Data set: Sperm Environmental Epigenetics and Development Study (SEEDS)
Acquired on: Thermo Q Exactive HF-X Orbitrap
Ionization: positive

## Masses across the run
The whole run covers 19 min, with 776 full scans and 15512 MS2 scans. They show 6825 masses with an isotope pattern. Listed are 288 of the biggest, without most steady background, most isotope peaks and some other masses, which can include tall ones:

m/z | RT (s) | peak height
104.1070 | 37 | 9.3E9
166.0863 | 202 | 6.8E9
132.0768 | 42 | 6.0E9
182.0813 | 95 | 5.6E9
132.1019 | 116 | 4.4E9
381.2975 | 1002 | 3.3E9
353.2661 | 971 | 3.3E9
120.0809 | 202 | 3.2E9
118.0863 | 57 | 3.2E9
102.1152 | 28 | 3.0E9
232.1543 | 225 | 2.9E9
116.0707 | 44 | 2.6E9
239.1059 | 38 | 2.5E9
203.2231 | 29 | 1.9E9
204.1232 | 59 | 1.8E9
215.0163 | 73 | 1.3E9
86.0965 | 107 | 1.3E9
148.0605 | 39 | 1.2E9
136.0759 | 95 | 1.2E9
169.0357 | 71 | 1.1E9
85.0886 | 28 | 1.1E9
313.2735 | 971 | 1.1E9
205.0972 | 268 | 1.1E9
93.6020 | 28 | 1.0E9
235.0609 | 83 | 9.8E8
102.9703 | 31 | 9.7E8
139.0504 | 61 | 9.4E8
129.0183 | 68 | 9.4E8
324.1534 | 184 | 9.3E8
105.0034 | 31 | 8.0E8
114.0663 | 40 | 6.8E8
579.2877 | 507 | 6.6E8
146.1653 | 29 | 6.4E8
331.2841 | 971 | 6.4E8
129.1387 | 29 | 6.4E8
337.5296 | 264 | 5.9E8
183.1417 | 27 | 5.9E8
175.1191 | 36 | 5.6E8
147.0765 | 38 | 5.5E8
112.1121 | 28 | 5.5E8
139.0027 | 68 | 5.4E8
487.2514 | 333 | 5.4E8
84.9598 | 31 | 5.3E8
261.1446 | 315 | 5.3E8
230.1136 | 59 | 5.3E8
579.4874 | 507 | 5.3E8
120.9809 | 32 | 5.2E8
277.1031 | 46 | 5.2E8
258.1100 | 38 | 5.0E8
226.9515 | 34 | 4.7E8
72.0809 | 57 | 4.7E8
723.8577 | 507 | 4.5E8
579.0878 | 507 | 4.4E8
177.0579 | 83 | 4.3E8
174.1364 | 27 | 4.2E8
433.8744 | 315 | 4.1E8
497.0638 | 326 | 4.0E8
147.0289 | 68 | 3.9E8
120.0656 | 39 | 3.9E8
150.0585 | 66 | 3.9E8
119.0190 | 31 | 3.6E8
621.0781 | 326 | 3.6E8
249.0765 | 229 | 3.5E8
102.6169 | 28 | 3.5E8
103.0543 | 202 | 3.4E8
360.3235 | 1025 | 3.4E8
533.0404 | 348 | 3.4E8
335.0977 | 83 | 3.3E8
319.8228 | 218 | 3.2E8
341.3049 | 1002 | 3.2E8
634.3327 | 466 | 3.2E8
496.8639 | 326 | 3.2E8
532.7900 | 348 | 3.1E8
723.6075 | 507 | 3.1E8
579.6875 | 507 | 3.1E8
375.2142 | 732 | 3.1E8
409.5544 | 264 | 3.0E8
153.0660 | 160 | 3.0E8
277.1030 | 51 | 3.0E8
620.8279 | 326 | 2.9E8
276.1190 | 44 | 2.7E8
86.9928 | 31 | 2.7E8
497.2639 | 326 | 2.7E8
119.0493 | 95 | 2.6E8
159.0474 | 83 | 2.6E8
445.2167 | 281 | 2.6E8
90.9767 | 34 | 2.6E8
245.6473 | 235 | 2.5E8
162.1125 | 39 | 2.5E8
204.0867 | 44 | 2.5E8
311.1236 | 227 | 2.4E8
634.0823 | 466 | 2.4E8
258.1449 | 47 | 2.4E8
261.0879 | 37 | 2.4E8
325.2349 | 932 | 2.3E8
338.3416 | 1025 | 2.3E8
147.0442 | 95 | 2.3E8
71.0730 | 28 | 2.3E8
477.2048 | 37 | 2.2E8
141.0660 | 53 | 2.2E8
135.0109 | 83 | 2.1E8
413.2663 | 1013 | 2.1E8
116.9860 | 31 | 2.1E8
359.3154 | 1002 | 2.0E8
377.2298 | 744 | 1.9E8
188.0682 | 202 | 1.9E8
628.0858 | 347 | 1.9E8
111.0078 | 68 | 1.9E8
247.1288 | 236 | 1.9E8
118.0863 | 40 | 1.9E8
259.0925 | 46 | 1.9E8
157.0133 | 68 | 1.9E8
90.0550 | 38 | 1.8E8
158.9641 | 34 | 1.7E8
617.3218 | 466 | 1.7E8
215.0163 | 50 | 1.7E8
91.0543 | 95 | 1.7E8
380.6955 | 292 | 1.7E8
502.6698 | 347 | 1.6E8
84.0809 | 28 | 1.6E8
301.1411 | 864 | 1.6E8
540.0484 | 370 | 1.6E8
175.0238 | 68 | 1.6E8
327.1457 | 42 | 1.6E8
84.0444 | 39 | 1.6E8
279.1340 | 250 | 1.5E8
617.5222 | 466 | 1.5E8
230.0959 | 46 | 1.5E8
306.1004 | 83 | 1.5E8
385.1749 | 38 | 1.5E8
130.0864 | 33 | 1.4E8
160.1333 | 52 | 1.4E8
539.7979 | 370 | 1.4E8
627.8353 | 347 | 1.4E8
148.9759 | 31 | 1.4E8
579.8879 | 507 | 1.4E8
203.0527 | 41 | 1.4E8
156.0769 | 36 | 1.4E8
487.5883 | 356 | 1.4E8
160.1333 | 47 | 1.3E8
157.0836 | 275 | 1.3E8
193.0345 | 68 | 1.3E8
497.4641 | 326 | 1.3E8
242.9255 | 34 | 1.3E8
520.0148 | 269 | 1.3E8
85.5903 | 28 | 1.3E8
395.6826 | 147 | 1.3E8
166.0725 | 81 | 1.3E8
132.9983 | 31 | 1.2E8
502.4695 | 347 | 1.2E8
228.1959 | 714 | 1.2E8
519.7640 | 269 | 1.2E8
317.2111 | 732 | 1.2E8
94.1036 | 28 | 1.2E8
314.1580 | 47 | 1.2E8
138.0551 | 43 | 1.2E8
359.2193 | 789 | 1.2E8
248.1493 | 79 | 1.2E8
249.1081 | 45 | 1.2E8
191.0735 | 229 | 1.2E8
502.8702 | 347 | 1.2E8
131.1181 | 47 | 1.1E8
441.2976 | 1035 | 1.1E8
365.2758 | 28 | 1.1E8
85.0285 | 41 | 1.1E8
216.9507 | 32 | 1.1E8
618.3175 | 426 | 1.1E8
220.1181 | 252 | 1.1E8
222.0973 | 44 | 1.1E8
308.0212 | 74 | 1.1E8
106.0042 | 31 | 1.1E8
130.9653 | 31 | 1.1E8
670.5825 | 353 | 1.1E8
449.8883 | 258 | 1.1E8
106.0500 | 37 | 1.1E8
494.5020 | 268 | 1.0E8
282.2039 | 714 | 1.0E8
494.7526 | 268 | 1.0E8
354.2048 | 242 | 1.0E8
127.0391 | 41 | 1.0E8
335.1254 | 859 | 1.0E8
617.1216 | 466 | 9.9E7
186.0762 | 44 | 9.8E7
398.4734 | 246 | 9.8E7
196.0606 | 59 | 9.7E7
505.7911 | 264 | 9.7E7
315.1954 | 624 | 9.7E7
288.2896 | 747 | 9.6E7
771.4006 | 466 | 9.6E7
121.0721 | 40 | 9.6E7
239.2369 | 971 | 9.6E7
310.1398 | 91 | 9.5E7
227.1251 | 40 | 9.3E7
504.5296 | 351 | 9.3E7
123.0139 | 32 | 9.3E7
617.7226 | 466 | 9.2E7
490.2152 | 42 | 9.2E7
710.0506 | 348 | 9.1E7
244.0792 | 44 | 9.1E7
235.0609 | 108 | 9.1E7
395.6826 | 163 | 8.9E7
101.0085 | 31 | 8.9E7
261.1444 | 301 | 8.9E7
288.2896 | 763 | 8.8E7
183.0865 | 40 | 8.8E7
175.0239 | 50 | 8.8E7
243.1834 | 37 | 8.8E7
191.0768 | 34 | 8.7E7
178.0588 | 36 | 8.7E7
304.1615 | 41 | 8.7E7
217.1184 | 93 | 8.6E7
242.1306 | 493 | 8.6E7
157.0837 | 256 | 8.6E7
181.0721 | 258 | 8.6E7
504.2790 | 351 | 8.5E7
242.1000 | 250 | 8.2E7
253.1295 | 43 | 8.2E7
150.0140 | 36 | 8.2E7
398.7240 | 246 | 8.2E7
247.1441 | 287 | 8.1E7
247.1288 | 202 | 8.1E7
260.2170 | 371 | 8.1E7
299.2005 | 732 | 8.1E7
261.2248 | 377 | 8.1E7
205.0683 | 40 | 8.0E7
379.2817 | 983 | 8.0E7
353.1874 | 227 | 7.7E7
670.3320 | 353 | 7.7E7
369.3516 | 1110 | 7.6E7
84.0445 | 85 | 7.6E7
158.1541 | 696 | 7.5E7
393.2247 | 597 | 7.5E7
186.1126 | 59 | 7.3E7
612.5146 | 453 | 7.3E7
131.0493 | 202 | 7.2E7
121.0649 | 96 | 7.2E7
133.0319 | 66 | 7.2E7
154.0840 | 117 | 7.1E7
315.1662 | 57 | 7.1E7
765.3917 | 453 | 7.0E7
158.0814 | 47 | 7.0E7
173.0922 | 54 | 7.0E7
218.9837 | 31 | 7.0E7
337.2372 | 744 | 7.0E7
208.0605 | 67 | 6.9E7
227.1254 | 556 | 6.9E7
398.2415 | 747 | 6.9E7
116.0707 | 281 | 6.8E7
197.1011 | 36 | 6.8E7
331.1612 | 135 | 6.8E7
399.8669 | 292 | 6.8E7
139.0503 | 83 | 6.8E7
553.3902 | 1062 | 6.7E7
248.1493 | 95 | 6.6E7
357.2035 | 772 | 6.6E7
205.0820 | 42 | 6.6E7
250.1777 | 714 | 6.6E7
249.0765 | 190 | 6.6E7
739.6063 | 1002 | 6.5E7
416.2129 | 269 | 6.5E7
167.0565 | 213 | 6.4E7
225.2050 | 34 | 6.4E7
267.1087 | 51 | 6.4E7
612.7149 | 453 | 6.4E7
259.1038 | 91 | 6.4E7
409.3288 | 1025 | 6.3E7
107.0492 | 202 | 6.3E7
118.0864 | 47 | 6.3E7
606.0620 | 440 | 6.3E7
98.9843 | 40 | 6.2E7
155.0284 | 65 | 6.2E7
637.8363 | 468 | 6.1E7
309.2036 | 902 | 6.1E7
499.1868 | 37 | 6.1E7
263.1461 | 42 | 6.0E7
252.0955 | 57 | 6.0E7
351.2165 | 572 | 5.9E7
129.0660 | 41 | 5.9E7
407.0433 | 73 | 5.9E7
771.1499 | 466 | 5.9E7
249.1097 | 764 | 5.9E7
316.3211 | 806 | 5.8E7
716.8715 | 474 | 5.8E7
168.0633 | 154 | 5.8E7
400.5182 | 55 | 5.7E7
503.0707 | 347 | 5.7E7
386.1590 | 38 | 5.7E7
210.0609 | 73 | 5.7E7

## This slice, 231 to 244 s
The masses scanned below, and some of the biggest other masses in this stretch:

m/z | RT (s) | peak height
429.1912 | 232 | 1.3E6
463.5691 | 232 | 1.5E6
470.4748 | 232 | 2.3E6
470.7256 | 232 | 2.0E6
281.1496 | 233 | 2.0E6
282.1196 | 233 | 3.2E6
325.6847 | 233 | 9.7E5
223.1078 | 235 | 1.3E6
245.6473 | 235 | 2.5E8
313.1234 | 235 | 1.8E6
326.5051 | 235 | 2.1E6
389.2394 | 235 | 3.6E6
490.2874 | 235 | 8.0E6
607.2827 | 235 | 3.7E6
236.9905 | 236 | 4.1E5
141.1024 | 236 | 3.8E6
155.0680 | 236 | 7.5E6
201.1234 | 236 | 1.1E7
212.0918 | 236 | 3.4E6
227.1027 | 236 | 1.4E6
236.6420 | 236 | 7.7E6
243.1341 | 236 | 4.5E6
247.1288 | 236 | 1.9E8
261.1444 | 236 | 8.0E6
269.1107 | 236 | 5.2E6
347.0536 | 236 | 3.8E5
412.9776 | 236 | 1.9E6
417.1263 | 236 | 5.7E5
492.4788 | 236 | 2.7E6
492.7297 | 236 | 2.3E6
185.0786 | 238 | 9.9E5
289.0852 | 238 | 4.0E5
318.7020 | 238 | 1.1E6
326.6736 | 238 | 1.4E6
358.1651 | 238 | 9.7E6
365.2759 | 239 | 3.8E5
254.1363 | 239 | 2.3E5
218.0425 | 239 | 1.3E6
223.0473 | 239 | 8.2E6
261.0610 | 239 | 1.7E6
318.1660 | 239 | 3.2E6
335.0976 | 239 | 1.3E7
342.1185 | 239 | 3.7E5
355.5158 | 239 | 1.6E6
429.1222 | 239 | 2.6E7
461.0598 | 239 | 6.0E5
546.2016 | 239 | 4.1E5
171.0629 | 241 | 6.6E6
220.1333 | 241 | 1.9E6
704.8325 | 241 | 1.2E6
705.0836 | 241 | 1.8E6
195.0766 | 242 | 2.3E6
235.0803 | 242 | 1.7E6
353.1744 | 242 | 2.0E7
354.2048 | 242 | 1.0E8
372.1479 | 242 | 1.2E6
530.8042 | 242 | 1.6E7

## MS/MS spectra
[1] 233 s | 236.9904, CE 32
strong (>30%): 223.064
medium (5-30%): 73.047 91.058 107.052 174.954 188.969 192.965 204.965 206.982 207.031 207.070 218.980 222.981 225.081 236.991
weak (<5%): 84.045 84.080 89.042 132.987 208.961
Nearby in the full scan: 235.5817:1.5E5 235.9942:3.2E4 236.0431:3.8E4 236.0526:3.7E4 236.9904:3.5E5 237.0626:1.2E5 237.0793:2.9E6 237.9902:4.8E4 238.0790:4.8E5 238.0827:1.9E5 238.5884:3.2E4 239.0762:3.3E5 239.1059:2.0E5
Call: Reads as siloxane background ion. The spectrum may be mixed.

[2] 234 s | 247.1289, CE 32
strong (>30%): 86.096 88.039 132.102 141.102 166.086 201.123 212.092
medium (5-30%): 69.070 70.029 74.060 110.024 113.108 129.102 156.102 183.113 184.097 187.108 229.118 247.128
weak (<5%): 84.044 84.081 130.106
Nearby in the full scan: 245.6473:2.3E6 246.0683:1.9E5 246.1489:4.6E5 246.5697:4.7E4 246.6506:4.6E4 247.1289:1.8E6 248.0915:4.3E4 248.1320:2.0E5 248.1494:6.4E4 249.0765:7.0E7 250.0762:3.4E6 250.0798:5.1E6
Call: [M+H]+ of aspartylleucine (C10H18N2O5); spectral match. C(N)(CC(=O)O)C(=O)NC(CC(C)C)C(=O)O Regioisomers cannot be ruled out by MS2. Class: Organic acids and derivatives > Carboxylic acids and derivatives.
Assigned peaks:
69.070 C5H9+ loss of C5H10N2O5
70.029 C3H4NO+ loss of C7H15NO4
74.060 C3H8NO+ loss of C7H11NO4
84.044 C4H6NO+ loss of C6H13NO4
84.081 C5H10N+ loss of C5H9NO5
86.096 C5H12N+ loss of C5H7NO5
88.039 C3H6NO2+ loss of C7H13NO3
110.024 C5H4NO2+
113.108 C6H13N2+ loss of C4H6O5
129.102 C6H13N2O+ loss of C4H6O4
132.102 C6H14NO2+ loss of C4H5NO3
141.102 C7H13N2O+ loss of C3H6O4
156.102 C8H14NO2+ loss of C2H5NO3
166.086 C9H12NO2+
183.113 C9H15N2O2+ loss of CH2O2 + H2O
184.097 C9H14NO3+ loss of CH5NO2
187.108 C8H15N2O3+ loss of C2H4O2
201.123 C9H17N2O3+ loss of CH2O2
212.092 C10H14NO4+ loss of H2O + NH3
229.118 C10H17N2O4+ loss of H2O
247.128 C10H19N2O5+ (precursor)

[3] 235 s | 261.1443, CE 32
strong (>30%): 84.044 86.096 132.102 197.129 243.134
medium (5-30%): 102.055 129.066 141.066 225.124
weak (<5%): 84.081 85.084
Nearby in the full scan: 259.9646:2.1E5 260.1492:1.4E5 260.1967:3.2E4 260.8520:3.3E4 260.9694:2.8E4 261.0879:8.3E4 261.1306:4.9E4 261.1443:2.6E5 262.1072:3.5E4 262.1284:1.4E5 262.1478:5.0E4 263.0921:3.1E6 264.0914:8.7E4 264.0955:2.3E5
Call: Likely formula C11H20N2O5 ([M+H]+, ion C11H21N2O5+). Class: Carboxylic acids and derivatives.
Candidates for C11H20N2O5 [M+H]+, with the chance of each:
0.50 Glu-Leu, CC(C)CC(NC(=O)C(N)CCC(=O)O)C(=O)O
0.04 glutamylisoleucine, CCC(C)C(NC(=O)C(N)CCC(=O)O)C(=O)O
0.46 not listed
Assigned peaks:
84.044 C4H6NO+ loss of C7H15NO4
86.096 C5H12N+ loss of C6H9NO5
102.055 C4H8NO2+ loss of C7H13NO3
129.066 C5H9N2O2+ loss of C6H12O3
132.102 C6H14NO2+ loss of C5H7NO3
141.066 C6H9N2O2+ loss of C5H12O3
197.129 C10H17N2O2+ loss of CH2O2 + H2O
225.124 C11H17N2O3+ loss of 2 H2O
243.134 C11H19N2O4+ loss of H2O

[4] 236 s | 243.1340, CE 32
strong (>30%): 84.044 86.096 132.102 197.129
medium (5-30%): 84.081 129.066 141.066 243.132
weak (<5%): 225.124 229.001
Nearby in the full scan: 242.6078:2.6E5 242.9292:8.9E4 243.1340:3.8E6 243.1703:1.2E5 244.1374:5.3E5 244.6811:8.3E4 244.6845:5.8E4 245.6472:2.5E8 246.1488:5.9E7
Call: Elutes with scan 3, and together they fit one molecule, C11H20N2O5, as [M+H]+ there and [M+H-H2O]+ here. The ion is then C11H19N2O4+.
Assigned peaks:
84.044 C4H6NO+ loss of C7H13NO3
84.081 C5H10N+ loss of C6H9NO4
86.096 C5H12N+ loss of C6H7NO4
129.066 C5H9N2O2+ loss of C6H10O2
132.102 C6H14NO2+ loss of C5H5NO2
141.066 C6H9N2O2+ loss of C5H10O2
197.129 C10H17N2O2+ loss of CH2O2
225.124 C11H17N2O3+ loss of H2O
243.132 C11H19N2O4+ (precursor)

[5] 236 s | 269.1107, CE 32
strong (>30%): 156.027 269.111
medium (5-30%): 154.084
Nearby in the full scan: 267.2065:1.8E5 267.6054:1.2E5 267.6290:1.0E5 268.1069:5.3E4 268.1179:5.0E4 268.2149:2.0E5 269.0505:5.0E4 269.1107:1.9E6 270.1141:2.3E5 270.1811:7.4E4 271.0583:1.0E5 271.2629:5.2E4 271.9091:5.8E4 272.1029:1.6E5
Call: Elutes with scan 2, and together they fit one molecule, C10H18N2O5, as [M+H]+ there and [M+Na]+ here. The ion is then C10H18N2NaO5+.
Candidates for C10H18N2O5 [M+Na]+, with the chance of each:
0.08 aspartylleucine, CC(C)CC(NC(=O)C(N)CC(=O)O)C(=O)O
0.03 Ile-Asp, CCC(C)C(N)C(=O)NC(CC(=O)O)C(=O)O
0.89 not listed
Assigned peaks:
154.084 C6H13NNaO2+ loss of C4H5NO3
156.027 C4H7NNaO4+ loss of C6H11NO
269.111 C10H18N2NaO5+ (precursor)

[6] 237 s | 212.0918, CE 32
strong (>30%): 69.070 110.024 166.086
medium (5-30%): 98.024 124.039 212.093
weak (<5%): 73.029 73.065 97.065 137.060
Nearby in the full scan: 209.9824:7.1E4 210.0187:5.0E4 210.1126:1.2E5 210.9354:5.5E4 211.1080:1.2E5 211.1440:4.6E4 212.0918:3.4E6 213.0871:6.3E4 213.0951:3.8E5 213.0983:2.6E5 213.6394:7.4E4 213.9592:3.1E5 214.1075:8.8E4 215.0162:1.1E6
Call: Appears at about the same time as scan 2, whose fragments include this mass, so it may be a piece broken off in the ion source. Going by this scan only: Ion formula C10H14NO4+; adduct and structure open. Class: Carboxylic acids and derivatives.
Assigned peaks:
69.070 C5H9+ loss of C5H5NO4
97.065 C6H9O+ loss of C4H5NO3
98.024 C4H4NO2+ loss of C6H10O2
110.024 C5H4NO2+ loss of C5H10O2
124.039 C6H6NO2+ loss of C4H8O2
166.086 C9H12NO2+ loss of CH2O2
212.093 C10H14NO4+ (precursor)

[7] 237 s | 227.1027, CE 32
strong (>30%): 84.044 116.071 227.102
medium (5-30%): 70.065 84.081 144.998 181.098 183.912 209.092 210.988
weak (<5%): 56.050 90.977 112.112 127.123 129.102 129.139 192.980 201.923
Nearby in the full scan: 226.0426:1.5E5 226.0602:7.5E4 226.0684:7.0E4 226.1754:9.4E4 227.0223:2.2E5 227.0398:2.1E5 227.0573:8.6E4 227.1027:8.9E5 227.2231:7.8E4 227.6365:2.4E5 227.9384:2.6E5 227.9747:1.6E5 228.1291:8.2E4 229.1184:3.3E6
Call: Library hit: PyroGlu-Pro; C10H14N2O4; [M+H]+; O=C1CCC(C(=O)N2CCCC2C(=O)O)N1. Compound class: Organic acids and derivatives > Carboxylic acids and derivatives.
Assigned peaks:
56.050 C3H6N+ loss of C7H9NO4
70.065 C4H8N+ pyrrolinium (proline/pyrrolidine immonium)
84.044 C4H6NO+ from *C1CCC(=O)N1
84.081 C5H10N+ loss of C5H5NO4
116.071 C5H10NO2+ loss of C5H5NO2
181.098 C9H13N2O2+ loss of CH2O2
209.092 C10H13N2O3+ loss of H2O
227.102 C10H15N2O4+ (precursor)

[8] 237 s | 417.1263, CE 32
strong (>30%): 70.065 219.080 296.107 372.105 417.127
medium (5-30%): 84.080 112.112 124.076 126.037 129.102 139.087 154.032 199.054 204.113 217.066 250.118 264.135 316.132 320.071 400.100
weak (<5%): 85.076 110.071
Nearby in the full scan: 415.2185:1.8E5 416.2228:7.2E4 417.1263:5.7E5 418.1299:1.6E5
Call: Likely formula C16H24N4O5S2 ([M+H]+, ion C16H25N4O5S2+).
Candidates for C16H24N4O5S2 [M+H]+, with the chance of each:
0.12 NC1CSSCC(C(=O)O)NC(=O)C2CCCN2C(=O)C2CCCN2C1=O (in silico)
0.88 not listed
Assigned peaks:
70.065 C4H8N+
84.080 C5H10N+
85.076 C4H9N2+
110.071 C5H8N3+
112.112 C7H14N+
124.076 C7H10NO+
126.037 C6H8NS+
129.102 C6H13N2O+
139.087 C7H11N2O+
154.032 C7H8NOS+
204.113 C11H14N3O+
217.066 C11H11N3S+•
250.118 C12H16N3O3+ loss of C4H9NO2S2
264.135 C13H18N3O3+ loss of C3H7NO2S2
296.107 C13H18N3O3S+ loss of C3H7NO2S
316.132 C13H22N3O4S+ loss of C3H3NOS
320.071 C14H14N3O4S+
372.105 C15H22N3O4S2+ loss of CH3NO
400.100 C16H22N3O5S2+ loss of NH3
417.127 C16H25N4O5S2+ (precursor)

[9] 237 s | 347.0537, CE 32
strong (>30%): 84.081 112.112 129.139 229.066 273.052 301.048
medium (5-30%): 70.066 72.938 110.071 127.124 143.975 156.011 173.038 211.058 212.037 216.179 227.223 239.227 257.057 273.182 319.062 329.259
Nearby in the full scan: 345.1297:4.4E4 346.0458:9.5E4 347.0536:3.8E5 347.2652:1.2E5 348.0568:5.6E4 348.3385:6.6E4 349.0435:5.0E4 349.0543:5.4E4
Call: Neutral losses: CH2O2 to 301.048, C2H2O3 to 273.052, C8H13NO5 to 143.975. Small ions: 129.139 C7H17N2+, 112.112 C7H14N+, 110.071 C5H8N3+, 84.081 C5H10N+, 70.066 C4H8N+. Formula: undetermined. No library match.

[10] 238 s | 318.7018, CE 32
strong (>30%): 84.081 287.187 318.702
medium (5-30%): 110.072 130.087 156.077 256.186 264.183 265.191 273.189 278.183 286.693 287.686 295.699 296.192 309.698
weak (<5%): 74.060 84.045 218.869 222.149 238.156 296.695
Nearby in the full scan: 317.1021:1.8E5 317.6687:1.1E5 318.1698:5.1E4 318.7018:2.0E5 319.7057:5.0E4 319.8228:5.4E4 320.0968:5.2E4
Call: Small ions: 110.072 C5H8N3+, 84.081 C5H10N+, 74.060 C3H8NO+. Formula: undetermined. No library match.

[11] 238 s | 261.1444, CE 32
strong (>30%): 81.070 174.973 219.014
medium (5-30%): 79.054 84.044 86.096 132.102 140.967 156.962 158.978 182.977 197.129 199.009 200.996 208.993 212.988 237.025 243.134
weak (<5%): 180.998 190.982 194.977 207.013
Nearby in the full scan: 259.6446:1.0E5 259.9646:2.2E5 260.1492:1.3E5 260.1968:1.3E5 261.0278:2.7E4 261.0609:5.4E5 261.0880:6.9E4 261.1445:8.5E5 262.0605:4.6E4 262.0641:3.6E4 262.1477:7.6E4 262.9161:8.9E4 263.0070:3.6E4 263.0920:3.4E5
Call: Ion formula C11H21N2O5+; adduct and structure open. A better scan would help confirm this. Some main peaks are unassigned, so the spectrum may be mixed.

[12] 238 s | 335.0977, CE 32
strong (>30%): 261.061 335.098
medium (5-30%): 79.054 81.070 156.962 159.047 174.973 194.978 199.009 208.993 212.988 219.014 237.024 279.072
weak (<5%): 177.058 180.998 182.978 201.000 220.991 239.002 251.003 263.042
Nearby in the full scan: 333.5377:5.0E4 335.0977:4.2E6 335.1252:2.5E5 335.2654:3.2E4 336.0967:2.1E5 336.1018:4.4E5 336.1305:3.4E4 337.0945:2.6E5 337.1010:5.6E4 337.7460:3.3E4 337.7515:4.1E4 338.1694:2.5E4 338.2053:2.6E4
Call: Level 4: C13H19O10+.
Assigned peaks:
79.054 C6H7+
81.070 C6H9+
208.993 C5H5O9+ loss of C8H14O
219.014 C7H7O8+ loss of C6H12O2
237.024 C7H9O9+ loss of C6H10O
261.061 C10H13O8+ loss of C3H6O2
279.072 C10H15O9+ loss of C3H4O
335.098 C13H19O10+ (precursor)

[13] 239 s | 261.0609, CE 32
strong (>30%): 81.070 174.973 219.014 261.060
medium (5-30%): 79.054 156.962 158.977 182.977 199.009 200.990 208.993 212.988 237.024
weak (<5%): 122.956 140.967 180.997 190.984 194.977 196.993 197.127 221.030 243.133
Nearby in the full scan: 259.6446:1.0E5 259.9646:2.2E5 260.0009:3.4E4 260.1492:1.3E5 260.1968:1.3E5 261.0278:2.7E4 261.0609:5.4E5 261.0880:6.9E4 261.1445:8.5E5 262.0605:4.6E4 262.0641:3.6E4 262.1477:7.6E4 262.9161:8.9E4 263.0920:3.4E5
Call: Comes out with scan 12, whose fragments include this mass, so it may be a piece broken off in the ion source. From this scan alone: Neutral losses: C3H6 to 219.014. Formula: undetermined. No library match. The spectrum may be mixed.

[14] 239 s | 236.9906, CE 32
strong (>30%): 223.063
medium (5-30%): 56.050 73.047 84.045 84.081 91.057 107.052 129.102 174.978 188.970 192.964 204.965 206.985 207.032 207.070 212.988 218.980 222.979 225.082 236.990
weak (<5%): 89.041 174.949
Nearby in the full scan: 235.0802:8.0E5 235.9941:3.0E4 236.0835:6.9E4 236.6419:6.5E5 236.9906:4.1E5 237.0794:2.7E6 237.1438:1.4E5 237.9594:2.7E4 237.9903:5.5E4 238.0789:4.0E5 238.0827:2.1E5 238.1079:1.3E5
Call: Reads as siloxane background ion. The spectrum may be mixed.

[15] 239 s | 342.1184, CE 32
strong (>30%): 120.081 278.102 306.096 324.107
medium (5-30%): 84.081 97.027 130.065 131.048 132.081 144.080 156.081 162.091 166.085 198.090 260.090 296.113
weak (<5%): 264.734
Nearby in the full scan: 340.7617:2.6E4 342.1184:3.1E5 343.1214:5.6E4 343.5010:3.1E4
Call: Likely formula C15H19NO8 ([M+H]+, ion C15H20NO8+). Class: Carboxylic acids and derivatives.
Candidates for C15H19NO8 [M+H]+, with the chance of each:
0.15 O=C(O)C(Cc1ccccc1)NC(=O)C1OC(O)C(O)C(O)C1O (in silico)
0.05 O=C(O)C(Cc1ccccc1)NCC(=O)C(O)C(O)C(O)C(=O)O
0.80 not listed
Assigned peaks:
84.081 C5H10N+
120.081 C8H10N+
130.065 C9H8N+
131.048 C9H7O+
132.081 C9H10N+
144.080 C10H10N+ loss of C5H10O8
156.081 C11H10N+ loss of C4H10O8
162.091 C10H12NO+ loss of C5H8O7
166.085 C9H12NO2+ loss of C6H8O6
260.090 C11H16O7+•
278.102 C14H16NO5+ loss of CH2O2 + H2O
296.113 C14H18NO6+ loss of CH2O2
324.107 C15H18NO7+ loss of H2O

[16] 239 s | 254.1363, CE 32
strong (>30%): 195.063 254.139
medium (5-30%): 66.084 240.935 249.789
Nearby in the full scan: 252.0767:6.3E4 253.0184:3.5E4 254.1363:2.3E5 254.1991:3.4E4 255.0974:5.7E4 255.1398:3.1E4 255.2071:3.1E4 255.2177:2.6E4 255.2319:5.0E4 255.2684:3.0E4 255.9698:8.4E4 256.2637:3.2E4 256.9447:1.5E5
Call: A weak lead: CAR 4:0, C11H21NO4, [M+Na]+.
Assigned peaks:
195.063 C8H12NaO4+ loss of C3H9N
254.139 C11H21NNaO4+ (precursor)

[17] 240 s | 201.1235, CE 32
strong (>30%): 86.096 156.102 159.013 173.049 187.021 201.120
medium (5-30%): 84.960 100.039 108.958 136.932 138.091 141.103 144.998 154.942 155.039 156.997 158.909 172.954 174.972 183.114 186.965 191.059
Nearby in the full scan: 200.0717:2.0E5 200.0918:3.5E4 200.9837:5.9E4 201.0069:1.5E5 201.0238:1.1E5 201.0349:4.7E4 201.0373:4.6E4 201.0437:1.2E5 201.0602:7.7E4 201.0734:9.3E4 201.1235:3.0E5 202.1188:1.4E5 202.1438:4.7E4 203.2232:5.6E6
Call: Appears at about the same time as scan 2, which has this ion among its fragments, so it may be a piece formed before the scan. Without that clue: Neutral losses: CH3NO to 156.102. Small ions: 156.102 C8H14NO2+, 141.103 C7H13N2O+, 138.091 C8H12NO+, 100.039 C4H6NO2+, 86.096 C5H12N+. Formula: undetermined. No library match. The spectrum may be mixed.

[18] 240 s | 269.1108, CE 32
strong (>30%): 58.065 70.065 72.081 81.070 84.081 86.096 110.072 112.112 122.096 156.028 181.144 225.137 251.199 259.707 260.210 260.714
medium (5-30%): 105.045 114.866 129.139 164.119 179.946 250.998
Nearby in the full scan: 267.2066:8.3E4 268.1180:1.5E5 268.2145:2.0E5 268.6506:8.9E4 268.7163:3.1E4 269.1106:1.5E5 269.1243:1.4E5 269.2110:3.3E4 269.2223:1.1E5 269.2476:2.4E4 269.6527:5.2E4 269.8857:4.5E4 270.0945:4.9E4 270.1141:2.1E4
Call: Appears at about the same time as scan 2, and the two masses fit one molecule, C10H18N2O5, as [M+H]+ there and [M+Na]+ here. Without that clue: Small ions: 129.139 C7H17N2+, 112.112 C7H14N+, 110.072 C5H8N3+, 105.045 C6H5N2+, 86.096 C5H12N+, 84.081 C5H10N+, 81.070 C6H9+, 72.081 C4H10N+, 70.065 C4H8N+, 58.065 C3H8N+. Candidate ion formulas, none certain: C10H18N2NaO5+, score 0.09. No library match. The spectrum may be mixed.

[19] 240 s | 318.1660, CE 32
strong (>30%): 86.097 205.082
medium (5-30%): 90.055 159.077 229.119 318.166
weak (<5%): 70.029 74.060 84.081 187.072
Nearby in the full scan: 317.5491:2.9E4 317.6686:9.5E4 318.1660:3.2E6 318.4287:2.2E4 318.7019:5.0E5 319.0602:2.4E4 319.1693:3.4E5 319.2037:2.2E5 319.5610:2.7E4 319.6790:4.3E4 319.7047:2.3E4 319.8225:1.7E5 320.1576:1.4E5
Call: Likely formula C13H23N3O6 ([M+H]+, ion C13H24N3O6+). Class: Carboxylic acids and derivatives.
Candidates for C13H23N3O6 [M+H]+, with the chance of each:
0.07 Leu-Asp-Ala, CC(C)CC(N)C(=O)NC(CC(=O)O)C(=O)NC(C)C(=O)O
0.07 Ile-Asp-Ala, CCC(C)C(N)C(=O)NC(CC(=O)O)C(=O)NC(C)C(=O)O
0.86 not listed
Assigned peaks:
70.029 C3H4NO+
86.097 C5H12N+
90.055 C3H8NO2+
159.077 C6H11N2O3+ loss of C7H13NO3
205.082 C7H13N2O5+ loss of C6H11NO
229.119 C10H17N2O4+ loss of C3H7NO2
318.166 C13H24N3O6+ (precursor)

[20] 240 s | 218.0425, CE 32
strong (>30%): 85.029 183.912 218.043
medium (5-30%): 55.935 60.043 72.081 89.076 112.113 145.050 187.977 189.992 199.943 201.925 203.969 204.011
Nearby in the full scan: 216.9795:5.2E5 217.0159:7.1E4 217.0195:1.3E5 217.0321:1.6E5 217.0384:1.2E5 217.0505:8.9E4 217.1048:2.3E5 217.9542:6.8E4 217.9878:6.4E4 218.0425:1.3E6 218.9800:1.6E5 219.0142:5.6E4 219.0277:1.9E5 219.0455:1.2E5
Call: Ion formula C9H9NNaO4+; adduct and structure open. This ion alone may not settle the call. Some main peaks are unassigned, so the spectrum may be mixed.

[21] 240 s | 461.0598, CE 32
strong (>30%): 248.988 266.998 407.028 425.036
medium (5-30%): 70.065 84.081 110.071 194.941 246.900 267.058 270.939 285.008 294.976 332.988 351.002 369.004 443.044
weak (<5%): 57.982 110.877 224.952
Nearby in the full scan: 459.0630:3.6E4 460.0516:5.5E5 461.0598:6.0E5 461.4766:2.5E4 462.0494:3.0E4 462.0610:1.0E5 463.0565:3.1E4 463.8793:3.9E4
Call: Neutral losses: 3 H2O to 407.028. Small ions: 110.071 C5H8N3+, 84.081 C5H10N+, 70.065 C4H8N+. Formula: undetermined. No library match.

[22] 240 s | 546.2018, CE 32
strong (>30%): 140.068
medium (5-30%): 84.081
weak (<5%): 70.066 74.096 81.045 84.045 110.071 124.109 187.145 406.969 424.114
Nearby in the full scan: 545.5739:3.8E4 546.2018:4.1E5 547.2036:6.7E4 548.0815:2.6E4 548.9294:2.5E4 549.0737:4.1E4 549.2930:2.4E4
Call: Small ions: 84.081 C5H10N+. Formula: undetermined. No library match.

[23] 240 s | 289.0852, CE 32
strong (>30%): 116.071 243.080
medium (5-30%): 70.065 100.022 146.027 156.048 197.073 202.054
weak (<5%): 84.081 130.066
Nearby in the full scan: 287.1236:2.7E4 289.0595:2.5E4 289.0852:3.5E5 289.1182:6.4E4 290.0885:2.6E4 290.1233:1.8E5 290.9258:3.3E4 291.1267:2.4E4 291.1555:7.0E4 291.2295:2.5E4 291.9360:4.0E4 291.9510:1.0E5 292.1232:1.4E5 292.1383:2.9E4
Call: Likely formula C11H16N2O5S ([M+H]+, ion C11H17N2O5S+). Class: Carboxylic acids and derivatives.
Candidates for C11H16N2O5S [M+H]+, with the chance of each:
0.06 CC1(C(=O)O)NC(C(=O)N2CCCC2C(=O)O)CS1 (in silico)
0.05 O=C(O)C1CSCC(C(=O)N2CCCC2C(=O)O)N1 (in silico)
0.89 not listed
Assigned peaks:
70.065 C4H8N+
100.022 C4H6NS+ loss of C7H11NO5
116.071 C5H10NO2+ loss of C6H7NO3S
146.027 C5H8NO2S+ loss of C6H9NO3
156.048 C7H10NOS+ loss of C4H7NO4
202.054 C8H12NO3S+ loss of C3H5NO2
243.080 C10H15N2O3S+ loss of CH2O2

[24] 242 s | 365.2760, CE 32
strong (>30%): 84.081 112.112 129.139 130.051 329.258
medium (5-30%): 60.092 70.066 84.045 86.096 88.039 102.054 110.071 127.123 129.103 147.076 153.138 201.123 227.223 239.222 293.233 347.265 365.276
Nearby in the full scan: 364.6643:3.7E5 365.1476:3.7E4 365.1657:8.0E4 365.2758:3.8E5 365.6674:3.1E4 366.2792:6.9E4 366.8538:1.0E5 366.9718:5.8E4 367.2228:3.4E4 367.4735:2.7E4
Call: Likely formula C16H36N4O5 ([M+H]+, ion C16H37N4O5+). Class: Organooxygen compounds.
Assigned peaks:
70.066 C4H8N+
84.045 C4H6NO+
84.081 C5H10N+
86.096 C5H12N+
88.039 C3H6NO2+
110.071 C5H8N3+
112.112 C7H14N+
127.123 C7H15N2+
129.103 C6H13N2O+
129.139 C7H17N2+
130.051 C5H8NO3+
147.076 C5H11N2O3+
153.138 C9H17N2+
227.223 C12H27N4+ loss of C4H10O5
347.265 C16H35N4O4+ loss of H2O
365.276 C16H37N4O5+ (precursor)

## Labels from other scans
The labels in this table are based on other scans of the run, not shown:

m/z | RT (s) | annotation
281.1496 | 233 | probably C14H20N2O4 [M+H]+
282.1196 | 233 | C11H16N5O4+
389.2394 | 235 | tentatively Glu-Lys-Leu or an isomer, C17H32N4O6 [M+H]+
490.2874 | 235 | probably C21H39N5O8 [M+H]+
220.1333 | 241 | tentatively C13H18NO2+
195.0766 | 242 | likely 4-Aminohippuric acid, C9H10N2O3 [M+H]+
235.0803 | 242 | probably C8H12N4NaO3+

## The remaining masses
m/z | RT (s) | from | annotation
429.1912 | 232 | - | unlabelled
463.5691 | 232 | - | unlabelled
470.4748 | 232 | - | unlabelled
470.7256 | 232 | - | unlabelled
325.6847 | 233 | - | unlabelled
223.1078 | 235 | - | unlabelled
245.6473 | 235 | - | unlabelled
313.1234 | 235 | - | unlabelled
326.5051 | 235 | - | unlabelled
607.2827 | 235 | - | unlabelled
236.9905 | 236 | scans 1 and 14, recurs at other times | probably a siloxane background ion (perhaps background, or a peak's tail)
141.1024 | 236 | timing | probably an in-source fragment of the molecule that gives 247.1288 (putatively aspartylleucine or an isomer)
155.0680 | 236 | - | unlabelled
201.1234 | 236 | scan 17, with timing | probably an in-source fragment of the molecule that gives 247.1288 (putatively aspartylleucine or an isomer)
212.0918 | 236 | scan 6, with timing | C10H14NO4+, probably an in-source fragment of the molecule that gives 247.1288 (putatively aspartylleucine or an isomer)
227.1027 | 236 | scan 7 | putatively PyroGlu-Pro, C10H14N2O4 [M+H]+
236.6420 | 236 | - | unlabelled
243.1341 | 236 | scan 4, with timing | probably [M+H-H2O]+ of the molecule that gives 261.1444 (C11H20N2O5)
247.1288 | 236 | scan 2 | putatively aspartylleucine or an isomer, C10H18N2O5 [M+H]+
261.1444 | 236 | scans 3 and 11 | probably C11H20N2O5 [M+H]+
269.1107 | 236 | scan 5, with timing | probably [M+Na]+ of the molecule that gives 247.1288 (putatively aspartylleucine or an isomer)
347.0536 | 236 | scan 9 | unlabelled
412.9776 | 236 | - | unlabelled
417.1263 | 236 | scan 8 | probably C16H24N4O5S2 [M+H]+
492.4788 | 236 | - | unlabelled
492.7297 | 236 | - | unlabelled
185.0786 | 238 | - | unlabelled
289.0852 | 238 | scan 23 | probably C11H16N2O5S [M+H]+
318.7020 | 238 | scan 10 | unlabelled
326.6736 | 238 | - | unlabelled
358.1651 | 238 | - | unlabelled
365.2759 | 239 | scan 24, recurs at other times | probably C16H36N4O5 [M+H]+ (perhaps background, or a peak's tail)
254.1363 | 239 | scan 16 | tentatively CAR 4:0, C11H21NO4 [M+Na]+
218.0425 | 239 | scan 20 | probably C9H9NNaO4+ (the spectrum may be mixed)
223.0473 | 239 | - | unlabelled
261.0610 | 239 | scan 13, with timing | probably an in-source fragment of the molecule that gives 335.0976 (C13H19O10+)
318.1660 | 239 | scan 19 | probably C13H23N3O6 [M+H]+
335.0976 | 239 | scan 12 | C13H19O10+
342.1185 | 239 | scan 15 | probably C15H19NO8 [M+H]+
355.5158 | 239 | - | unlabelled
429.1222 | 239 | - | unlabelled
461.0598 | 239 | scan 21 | unlabelled
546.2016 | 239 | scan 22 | unlabelled
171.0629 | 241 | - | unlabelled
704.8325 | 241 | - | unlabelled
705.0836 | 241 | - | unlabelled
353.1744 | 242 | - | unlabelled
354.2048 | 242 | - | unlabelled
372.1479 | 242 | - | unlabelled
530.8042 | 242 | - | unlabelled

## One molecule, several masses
- At 236 s, 5 masses probably come from one molecule, putatively aspartylleucine or an isomer (C10H18N2O5): 247.1288 [M+H]+, 269.1107 [M+Na]+, 141.1024 fragment, 201.1234 fragment and 212.0918 fragment.
- At 236 s, 2 masses probably come from one molecule, C11H20N2O5: 261.1444 [M+H]+ and 243.1341 [M+H-H2O]+.